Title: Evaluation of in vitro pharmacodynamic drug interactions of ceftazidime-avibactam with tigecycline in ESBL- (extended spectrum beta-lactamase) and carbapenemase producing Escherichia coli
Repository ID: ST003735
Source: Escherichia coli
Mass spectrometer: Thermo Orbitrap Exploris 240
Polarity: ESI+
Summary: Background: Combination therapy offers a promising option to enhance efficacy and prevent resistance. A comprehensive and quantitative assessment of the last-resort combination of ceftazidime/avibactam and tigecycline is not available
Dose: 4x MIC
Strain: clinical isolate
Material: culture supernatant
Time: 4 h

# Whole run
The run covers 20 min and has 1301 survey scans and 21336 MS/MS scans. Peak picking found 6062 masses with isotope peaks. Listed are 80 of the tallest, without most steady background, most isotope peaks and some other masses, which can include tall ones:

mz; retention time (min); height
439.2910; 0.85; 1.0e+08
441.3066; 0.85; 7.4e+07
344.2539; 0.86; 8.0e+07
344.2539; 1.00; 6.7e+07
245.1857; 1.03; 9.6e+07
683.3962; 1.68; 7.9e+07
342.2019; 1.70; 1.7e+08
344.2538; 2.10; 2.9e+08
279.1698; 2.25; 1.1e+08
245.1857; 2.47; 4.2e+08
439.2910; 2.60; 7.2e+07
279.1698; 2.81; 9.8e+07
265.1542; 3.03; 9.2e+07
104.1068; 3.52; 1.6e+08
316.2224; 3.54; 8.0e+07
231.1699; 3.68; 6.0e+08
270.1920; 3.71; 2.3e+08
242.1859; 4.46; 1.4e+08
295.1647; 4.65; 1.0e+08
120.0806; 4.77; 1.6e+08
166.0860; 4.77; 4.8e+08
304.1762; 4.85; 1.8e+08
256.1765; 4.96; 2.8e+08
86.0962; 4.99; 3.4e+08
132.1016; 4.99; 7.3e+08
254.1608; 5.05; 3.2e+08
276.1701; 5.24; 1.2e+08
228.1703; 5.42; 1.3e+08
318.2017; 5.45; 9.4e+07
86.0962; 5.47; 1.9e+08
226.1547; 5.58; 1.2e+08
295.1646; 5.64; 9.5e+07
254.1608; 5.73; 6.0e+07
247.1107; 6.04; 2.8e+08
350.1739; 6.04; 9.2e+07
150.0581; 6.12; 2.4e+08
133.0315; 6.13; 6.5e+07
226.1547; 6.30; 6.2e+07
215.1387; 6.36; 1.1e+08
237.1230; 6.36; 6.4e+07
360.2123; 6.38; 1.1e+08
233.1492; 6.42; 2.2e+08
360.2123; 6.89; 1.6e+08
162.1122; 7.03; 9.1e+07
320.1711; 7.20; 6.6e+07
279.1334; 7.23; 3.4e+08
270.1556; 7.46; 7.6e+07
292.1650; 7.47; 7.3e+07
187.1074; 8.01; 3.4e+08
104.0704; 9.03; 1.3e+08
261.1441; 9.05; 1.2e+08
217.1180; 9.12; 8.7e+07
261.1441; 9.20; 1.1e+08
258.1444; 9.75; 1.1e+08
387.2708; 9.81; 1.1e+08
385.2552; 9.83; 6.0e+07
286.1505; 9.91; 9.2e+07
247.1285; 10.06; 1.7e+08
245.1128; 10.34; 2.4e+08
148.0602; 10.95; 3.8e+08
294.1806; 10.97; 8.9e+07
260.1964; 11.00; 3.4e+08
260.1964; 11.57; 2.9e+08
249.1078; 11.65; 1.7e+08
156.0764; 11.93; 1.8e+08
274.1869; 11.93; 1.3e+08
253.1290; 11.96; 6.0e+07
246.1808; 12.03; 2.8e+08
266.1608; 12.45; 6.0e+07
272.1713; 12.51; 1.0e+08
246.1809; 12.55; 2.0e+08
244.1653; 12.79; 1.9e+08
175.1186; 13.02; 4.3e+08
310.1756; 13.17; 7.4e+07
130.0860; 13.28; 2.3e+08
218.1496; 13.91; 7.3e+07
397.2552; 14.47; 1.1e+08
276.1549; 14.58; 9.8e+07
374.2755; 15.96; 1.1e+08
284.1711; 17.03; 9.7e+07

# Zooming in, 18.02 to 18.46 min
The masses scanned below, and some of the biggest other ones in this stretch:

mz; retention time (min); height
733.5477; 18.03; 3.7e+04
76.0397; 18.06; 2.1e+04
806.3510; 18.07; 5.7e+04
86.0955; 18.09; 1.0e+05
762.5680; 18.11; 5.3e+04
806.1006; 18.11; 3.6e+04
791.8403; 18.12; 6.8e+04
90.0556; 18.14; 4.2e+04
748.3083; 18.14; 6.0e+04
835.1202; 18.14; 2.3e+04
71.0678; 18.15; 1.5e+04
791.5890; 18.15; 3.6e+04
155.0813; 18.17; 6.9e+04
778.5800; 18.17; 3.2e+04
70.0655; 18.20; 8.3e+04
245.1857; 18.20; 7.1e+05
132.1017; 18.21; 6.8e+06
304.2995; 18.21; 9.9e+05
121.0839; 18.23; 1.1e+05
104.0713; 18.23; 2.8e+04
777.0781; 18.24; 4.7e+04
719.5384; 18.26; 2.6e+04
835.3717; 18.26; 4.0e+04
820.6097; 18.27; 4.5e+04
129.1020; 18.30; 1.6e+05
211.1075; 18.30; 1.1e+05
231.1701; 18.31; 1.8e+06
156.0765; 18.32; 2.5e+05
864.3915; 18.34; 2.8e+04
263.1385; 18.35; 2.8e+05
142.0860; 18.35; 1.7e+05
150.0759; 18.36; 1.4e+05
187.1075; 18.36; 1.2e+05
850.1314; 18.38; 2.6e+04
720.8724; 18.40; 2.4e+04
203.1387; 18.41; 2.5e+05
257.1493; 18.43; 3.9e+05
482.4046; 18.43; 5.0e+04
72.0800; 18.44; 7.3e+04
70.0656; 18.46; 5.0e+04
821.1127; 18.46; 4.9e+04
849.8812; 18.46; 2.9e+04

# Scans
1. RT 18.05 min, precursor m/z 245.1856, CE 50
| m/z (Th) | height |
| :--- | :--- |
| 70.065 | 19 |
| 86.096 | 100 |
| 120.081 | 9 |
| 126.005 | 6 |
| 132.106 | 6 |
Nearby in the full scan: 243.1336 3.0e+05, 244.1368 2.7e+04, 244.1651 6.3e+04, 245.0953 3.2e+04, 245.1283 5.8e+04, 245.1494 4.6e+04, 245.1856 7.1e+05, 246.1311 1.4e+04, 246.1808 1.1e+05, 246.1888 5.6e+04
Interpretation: Likely formula C12H24N2O3 ([M+H]+, ion C12H25N2O3+). Likely class: Carboxylic acids and derivatives.
Peaks:
120.081: C8H10N+
86.096: C5H12N+
70.065: C4H8N+

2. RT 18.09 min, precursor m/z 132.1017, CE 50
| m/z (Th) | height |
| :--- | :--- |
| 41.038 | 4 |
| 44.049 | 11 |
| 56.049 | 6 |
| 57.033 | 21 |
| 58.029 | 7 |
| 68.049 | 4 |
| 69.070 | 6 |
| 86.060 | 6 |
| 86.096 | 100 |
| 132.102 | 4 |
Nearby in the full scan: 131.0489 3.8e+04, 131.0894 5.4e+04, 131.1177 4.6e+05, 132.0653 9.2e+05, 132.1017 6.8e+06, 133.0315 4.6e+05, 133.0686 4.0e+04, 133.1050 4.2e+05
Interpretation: Level 3: C6H13NO2 | [M+H]+ | Leucine or isomer | CC(C)CC(N)C(=O)O Ambiguous: Norleucine (CCCCC(N)C(=O)O) fits too. Belongs to Carboxylic acids and derivatives.
Peaks:
132.102: C6H14NO2+ (precursor)
86.096: C5H12N+ loss of CH2O2
69.070: C5H9+ loss of CH5NO2
44.049: C2H6N+ loss of C4H8O2
41.038: C3H5+ loss of C3H9NO2

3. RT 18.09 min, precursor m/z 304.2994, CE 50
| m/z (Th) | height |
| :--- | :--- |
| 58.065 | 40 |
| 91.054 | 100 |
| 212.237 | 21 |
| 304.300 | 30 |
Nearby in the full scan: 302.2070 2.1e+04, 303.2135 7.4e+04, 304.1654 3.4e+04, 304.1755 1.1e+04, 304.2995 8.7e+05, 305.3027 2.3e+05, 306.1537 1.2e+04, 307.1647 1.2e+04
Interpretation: Ion formula C21H38N+; adduct and structure open. Likely class: Benzene and substituted derivatives.
Peaks:
304.300: C21H38N+ (precursor)
212.237: C14H30N+ loss of C7H8
91.054: C7H7+
58.065: C3H8N+

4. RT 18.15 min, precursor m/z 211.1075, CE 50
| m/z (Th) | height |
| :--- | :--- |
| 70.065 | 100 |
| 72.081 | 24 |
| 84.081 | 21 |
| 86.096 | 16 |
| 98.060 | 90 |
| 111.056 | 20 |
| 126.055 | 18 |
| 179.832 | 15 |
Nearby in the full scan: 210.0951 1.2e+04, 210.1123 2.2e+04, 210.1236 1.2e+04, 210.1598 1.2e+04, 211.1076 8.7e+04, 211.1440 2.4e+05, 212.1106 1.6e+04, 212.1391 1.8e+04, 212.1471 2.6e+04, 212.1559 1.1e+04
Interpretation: Ion formula C10H15N2O3+; adduct and structure open.
Peaks:
126.055: C6H8NO2+ loss of C4H7NO
111.056: C5H7N2O+
98.060: C5H8NO+
86.096: C5H12N+
84.081: C5H10N+
72.081: C4H10N+
70.065: C4H8N+
Possible structures for C10H14N2O3 [M+H]+ (probability):
Cyclic-Pro-hyp, O=C1C2CC(O)CN2C(=O)C2CCCN12, p=0.10
none of these, p=0.90

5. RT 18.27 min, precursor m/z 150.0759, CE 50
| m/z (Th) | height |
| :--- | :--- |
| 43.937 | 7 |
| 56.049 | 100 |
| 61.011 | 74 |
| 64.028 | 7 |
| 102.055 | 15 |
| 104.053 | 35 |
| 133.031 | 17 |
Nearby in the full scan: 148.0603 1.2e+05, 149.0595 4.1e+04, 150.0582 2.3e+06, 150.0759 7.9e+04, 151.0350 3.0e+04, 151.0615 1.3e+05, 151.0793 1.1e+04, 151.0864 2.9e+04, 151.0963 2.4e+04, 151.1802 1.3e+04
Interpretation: Likely formula C5H11NO4 ([M+H]+, ion C5H12NO4+). Much of the strong signal is not assigned to this ion. The spectrum may be mixed.

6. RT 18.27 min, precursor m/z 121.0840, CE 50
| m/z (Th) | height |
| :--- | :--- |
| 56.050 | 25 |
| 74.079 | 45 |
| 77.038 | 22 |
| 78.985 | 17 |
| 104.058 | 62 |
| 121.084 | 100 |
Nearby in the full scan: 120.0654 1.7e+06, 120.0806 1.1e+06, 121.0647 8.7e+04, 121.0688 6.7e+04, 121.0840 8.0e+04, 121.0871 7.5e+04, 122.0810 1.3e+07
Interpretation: Ion formula C8H10N+; adduct and structure open. The selected precursor is its M+1 isotope peak. The spectrum may be mixed.

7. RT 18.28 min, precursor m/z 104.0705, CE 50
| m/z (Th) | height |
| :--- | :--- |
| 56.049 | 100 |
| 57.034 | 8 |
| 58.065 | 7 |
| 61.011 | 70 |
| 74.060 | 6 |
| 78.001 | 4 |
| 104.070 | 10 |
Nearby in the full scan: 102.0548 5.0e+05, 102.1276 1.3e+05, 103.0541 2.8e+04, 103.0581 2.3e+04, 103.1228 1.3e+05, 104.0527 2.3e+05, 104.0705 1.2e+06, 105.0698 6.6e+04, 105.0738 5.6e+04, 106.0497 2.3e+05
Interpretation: Likely formula C4H9NO2 ([M+H]+, ion C4H10NO2+).
Peaks:
104.070: C4H10NO2+ (precursor)
74.060: C3H8NO+ loss of CH2O
58.065: C3H8N+ loss of CH2O2
57.034: C3H5O+ loss of CH5NO
56.049: C3H6N+ loss of CH4O2
Possible structures for C4H9NO2 [M+H]+ (probability):
(3-aminooxetan-3-yl)methanol, NC1(CO)COC1, p=0.11
none of these, p=0.89

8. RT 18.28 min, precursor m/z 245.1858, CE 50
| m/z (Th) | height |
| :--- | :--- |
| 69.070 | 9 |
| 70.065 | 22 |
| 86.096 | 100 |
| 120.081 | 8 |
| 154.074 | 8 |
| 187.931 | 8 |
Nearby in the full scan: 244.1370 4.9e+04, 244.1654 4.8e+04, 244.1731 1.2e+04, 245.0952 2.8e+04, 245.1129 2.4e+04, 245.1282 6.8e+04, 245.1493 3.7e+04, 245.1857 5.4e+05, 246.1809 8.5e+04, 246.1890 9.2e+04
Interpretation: [M+H]+ of C12H24N2O3; a weak lead is H-Leu-Ile-OH, CCC(C)C(NC(=O)C(N)CC(C)C)C(=O)O or something close to it. Likely class: Carboxylic acids and derivatives.
Peaks:
120.081: C8H10N+
86.096: C5H12N+
70.065: C4H8N+
69.070: C5H9+

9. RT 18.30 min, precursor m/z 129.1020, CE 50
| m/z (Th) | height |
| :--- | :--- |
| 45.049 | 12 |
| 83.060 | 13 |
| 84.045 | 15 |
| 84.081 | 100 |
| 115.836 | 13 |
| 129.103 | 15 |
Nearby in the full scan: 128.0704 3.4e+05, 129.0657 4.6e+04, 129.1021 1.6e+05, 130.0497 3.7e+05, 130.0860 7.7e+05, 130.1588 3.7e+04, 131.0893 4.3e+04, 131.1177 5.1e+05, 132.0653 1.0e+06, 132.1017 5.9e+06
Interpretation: Likely formula C6H12N2O ([M+H]+, ion C6H13N2O+).
Peaks:
129.103: C6H13N2O+ (precursor)
84.081: C5H10N+ loss of CH3NO
84.045: C4H6NO+ loss of C2H7N
83.060: C4H7N2+ loss of C2H6O
Possible structures for C6H12N2O [M+H]+ (probability):
NC1CCCCNC1=O, p=0.35
none of these, p=0.65

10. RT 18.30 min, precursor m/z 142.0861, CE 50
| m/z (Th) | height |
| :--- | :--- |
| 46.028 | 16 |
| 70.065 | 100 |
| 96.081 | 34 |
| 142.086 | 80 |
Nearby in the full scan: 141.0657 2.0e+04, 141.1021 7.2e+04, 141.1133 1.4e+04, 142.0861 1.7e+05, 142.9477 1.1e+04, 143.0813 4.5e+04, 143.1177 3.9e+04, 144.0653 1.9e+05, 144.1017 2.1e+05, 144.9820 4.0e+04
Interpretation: Likely formula C7H11NO2 ([M+H]+, ion C7H12NO2+).
Peaks:
142.086: C7H12NO2+ (precursor)
96.081: C6H10N+ loss of CH2O2
70.065: C4H8N+ loss of C3H4O2
46.028: CH4NO+ loss of C6H8O

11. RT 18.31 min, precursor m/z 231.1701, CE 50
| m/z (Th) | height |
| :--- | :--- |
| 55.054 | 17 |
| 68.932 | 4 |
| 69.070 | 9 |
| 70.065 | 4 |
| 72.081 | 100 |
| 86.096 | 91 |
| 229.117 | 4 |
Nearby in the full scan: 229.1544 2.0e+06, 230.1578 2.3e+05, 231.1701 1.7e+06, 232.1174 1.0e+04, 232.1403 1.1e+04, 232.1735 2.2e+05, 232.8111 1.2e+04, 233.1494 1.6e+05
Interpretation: [M+H]+ of C11H22N2O3; a weak lead is ValylIsoleucine, CCC(C)C(NC(=O)C(N)C(C)C)C(=O)O or something close to it. Likely class: Carboxylic acids and derivatives.
Peaks:
86.096: C5H12N+
72.081: C4H10N+
70.065: C4H8N+
69.070: C5H9+
55.054: C4H7+

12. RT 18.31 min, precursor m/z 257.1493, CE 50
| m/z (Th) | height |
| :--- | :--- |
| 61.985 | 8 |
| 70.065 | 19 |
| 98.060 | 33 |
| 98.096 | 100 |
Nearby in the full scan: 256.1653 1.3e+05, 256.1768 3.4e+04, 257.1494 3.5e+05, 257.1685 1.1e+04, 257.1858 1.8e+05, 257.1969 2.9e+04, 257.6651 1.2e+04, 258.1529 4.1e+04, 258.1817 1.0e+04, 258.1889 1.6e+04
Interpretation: Likely formula C12H20N2O4 ([M+H]+, ion C12H21N2O4+). Likely class: Carboxylic acids and derivatives.
Peaks:
98.096: C6H12N+
98.060: C5H8NO+
70.065: C4H8N+
Possible structures for C12H20N2O4 [M+H]+ (probability):
CCC(C)C(NC(=O)CN1CCCC1=O)C(=O)O, p=0.10
CC(C)CC(NC(=O)C1CCCN1C=O)C(=O)O (in silico), p=0.06
CCC(C)C(NC(=O)C1CCCN1C=O)C(=O)O (in silico), p=0.05
CC(C)CC(NC(=O)CN1CCCC1=O)C(=O)O, p=0.03
none of these, p=0.76

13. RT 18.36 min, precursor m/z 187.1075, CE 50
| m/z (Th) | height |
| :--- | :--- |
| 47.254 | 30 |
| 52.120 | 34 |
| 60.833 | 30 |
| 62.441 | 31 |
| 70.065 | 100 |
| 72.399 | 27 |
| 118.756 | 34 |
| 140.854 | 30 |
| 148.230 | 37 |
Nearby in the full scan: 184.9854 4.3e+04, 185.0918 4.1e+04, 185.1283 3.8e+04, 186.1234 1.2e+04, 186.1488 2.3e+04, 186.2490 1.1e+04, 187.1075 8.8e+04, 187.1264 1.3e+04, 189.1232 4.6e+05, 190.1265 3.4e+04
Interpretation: Ion formula C8H15N2O3+; adduct and structure open. A better scan would help confirm this. Much of the strong signal is not assigned to this ion.

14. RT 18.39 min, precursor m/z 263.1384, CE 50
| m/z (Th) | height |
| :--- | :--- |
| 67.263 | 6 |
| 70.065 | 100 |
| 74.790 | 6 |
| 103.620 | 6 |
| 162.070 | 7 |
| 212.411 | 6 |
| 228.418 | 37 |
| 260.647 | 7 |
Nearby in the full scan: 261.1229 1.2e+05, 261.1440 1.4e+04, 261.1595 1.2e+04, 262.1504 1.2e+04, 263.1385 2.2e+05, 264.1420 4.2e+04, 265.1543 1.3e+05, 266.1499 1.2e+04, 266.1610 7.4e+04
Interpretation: Likely formula C14H18N2O3 ([M+H]+, ion C14H19N2O3+). A better scan would help confirm this.
Peaks:
70.065: C4H8N+
Possible structures for C14H18N2O3 [M+H]+ (probability):
Prolylyphenylalanine, O=C(O)C(Cc1ccccc1)NC(=O)C1CCCN1, p=0.29
none of these, p=0.71

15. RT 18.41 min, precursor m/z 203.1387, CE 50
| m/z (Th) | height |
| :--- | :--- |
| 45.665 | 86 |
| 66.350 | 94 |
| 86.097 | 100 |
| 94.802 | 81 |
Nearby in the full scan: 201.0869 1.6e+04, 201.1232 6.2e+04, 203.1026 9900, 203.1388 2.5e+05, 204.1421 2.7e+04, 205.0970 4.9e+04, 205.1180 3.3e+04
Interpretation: Ion formula C9H19N2O3+; adduct and structure open. A better scan would help confirm this. Much of the strong signal is not assigned to this ion.

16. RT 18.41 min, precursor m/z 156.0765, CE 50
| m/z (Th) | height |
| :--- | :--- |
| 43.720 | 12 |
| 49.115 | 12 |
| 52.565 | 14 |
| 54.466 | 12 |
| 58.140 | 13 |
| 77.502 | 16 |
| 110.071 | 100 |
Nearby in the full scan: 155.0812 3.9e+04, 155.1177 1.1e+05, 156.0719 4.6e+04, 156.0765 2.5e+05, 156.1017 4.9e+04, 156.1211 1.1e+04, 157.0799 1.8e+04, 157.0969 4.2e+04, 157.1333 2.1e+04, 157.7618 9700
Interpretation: Likely formula C6H9N3O2 ([M+H]+, ion C6H10N3O2+). A better scan would help confirm this.
Peaks:
110.071: C5H8N3+ loss of CH2O2
Possible structures for C6H9N3O2 [M+H]+ (probability):
histidine, NC(Cc1c[nH]cn1)C(=O)O, p=0.33
none of these, p=0.67

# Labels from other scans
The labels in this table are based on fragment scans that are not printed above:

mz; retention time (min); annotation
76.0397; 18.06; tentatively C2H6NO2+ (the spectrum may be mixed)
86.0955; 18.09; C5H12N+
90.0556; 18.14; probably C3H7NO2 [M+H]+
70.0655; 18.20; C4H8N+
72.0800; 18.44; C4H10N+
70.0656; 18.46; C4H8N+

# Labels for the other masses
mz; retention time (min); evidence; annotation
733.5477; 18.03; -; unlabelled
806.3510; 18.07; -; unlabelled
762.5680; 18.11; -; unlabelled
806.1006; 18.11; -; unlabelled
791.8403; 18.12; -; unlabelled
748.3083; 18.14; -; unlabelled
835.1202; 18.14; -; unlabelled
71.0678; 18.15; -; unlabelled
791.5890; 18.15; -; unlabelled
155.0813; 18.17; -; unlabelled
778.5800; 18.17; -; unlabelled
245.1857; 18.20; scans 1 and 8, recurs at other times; tentatively H-Leu-Ile-OH or an isomer, C12H24N2O3 [M+H]+ (perhaps background, or a peak's tail)
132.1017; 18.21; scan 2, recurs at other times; tentatively Leucine or an isomer, C6H13NO2 [M+H]+ (perhaps background, or a peak's tail)
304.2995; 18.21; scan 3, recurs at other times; C21H38N+ (perhaps background, or a peak's tail)
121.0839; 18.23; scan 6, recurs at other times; perhaps an isotope peak of C8H10N+ (perhaps background, or a peak's tail)
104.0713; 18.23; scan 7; probably C4H9NO2 [M+H]+
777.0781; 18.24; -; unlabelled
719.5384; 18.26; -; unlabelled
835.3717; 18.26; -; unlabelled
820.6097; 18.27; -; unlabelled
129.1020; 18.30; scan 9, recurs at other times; probably C6H12N2O [M+H]+ (perhaps background, or a peak's tail)
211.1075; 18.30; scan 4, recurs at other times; C10H15N2O3+ (perhaps background, or a peak's tail)
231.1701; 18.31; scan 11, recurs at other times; tentatively ValylIsoleucine or an isomer, C11H22N2O3 [M+H]+ (perhaps background, or a peak's tail)
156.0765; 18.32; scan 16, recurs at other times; probably C6H9N3O2 [M+H]+ (perhaps background, or a peak's tail)
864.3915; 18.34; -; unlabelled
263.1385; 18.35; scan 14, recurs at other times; probably C14H18N2O3 [M+H]+ (perhaps background, or a peak's tail)
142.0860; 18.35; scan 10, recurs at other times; probably C7H11NO2 [M+H]+ (perhaps background, or a peak's tail)
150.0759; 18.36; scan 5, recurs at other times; probably C5H11NO4 [M+H]+ (the spectrum may be mixed) (perhaps background, or a peak's tail)
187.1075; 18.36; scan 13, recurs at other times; probably C8H15N2O3+ (the spectrum may be mixed) (perhaps background, or a peak's tail)
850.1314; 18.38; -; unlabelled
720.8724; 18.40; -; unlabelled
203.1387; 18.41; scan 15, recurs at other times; probably C9H19N2O3+ (the spectrum may be mixed) (perhaps background, or a peak's tail)
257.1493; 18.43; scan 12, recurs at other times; probably C12H20N2O4 [M+H]+ (perhaps background, or a peak's tail)
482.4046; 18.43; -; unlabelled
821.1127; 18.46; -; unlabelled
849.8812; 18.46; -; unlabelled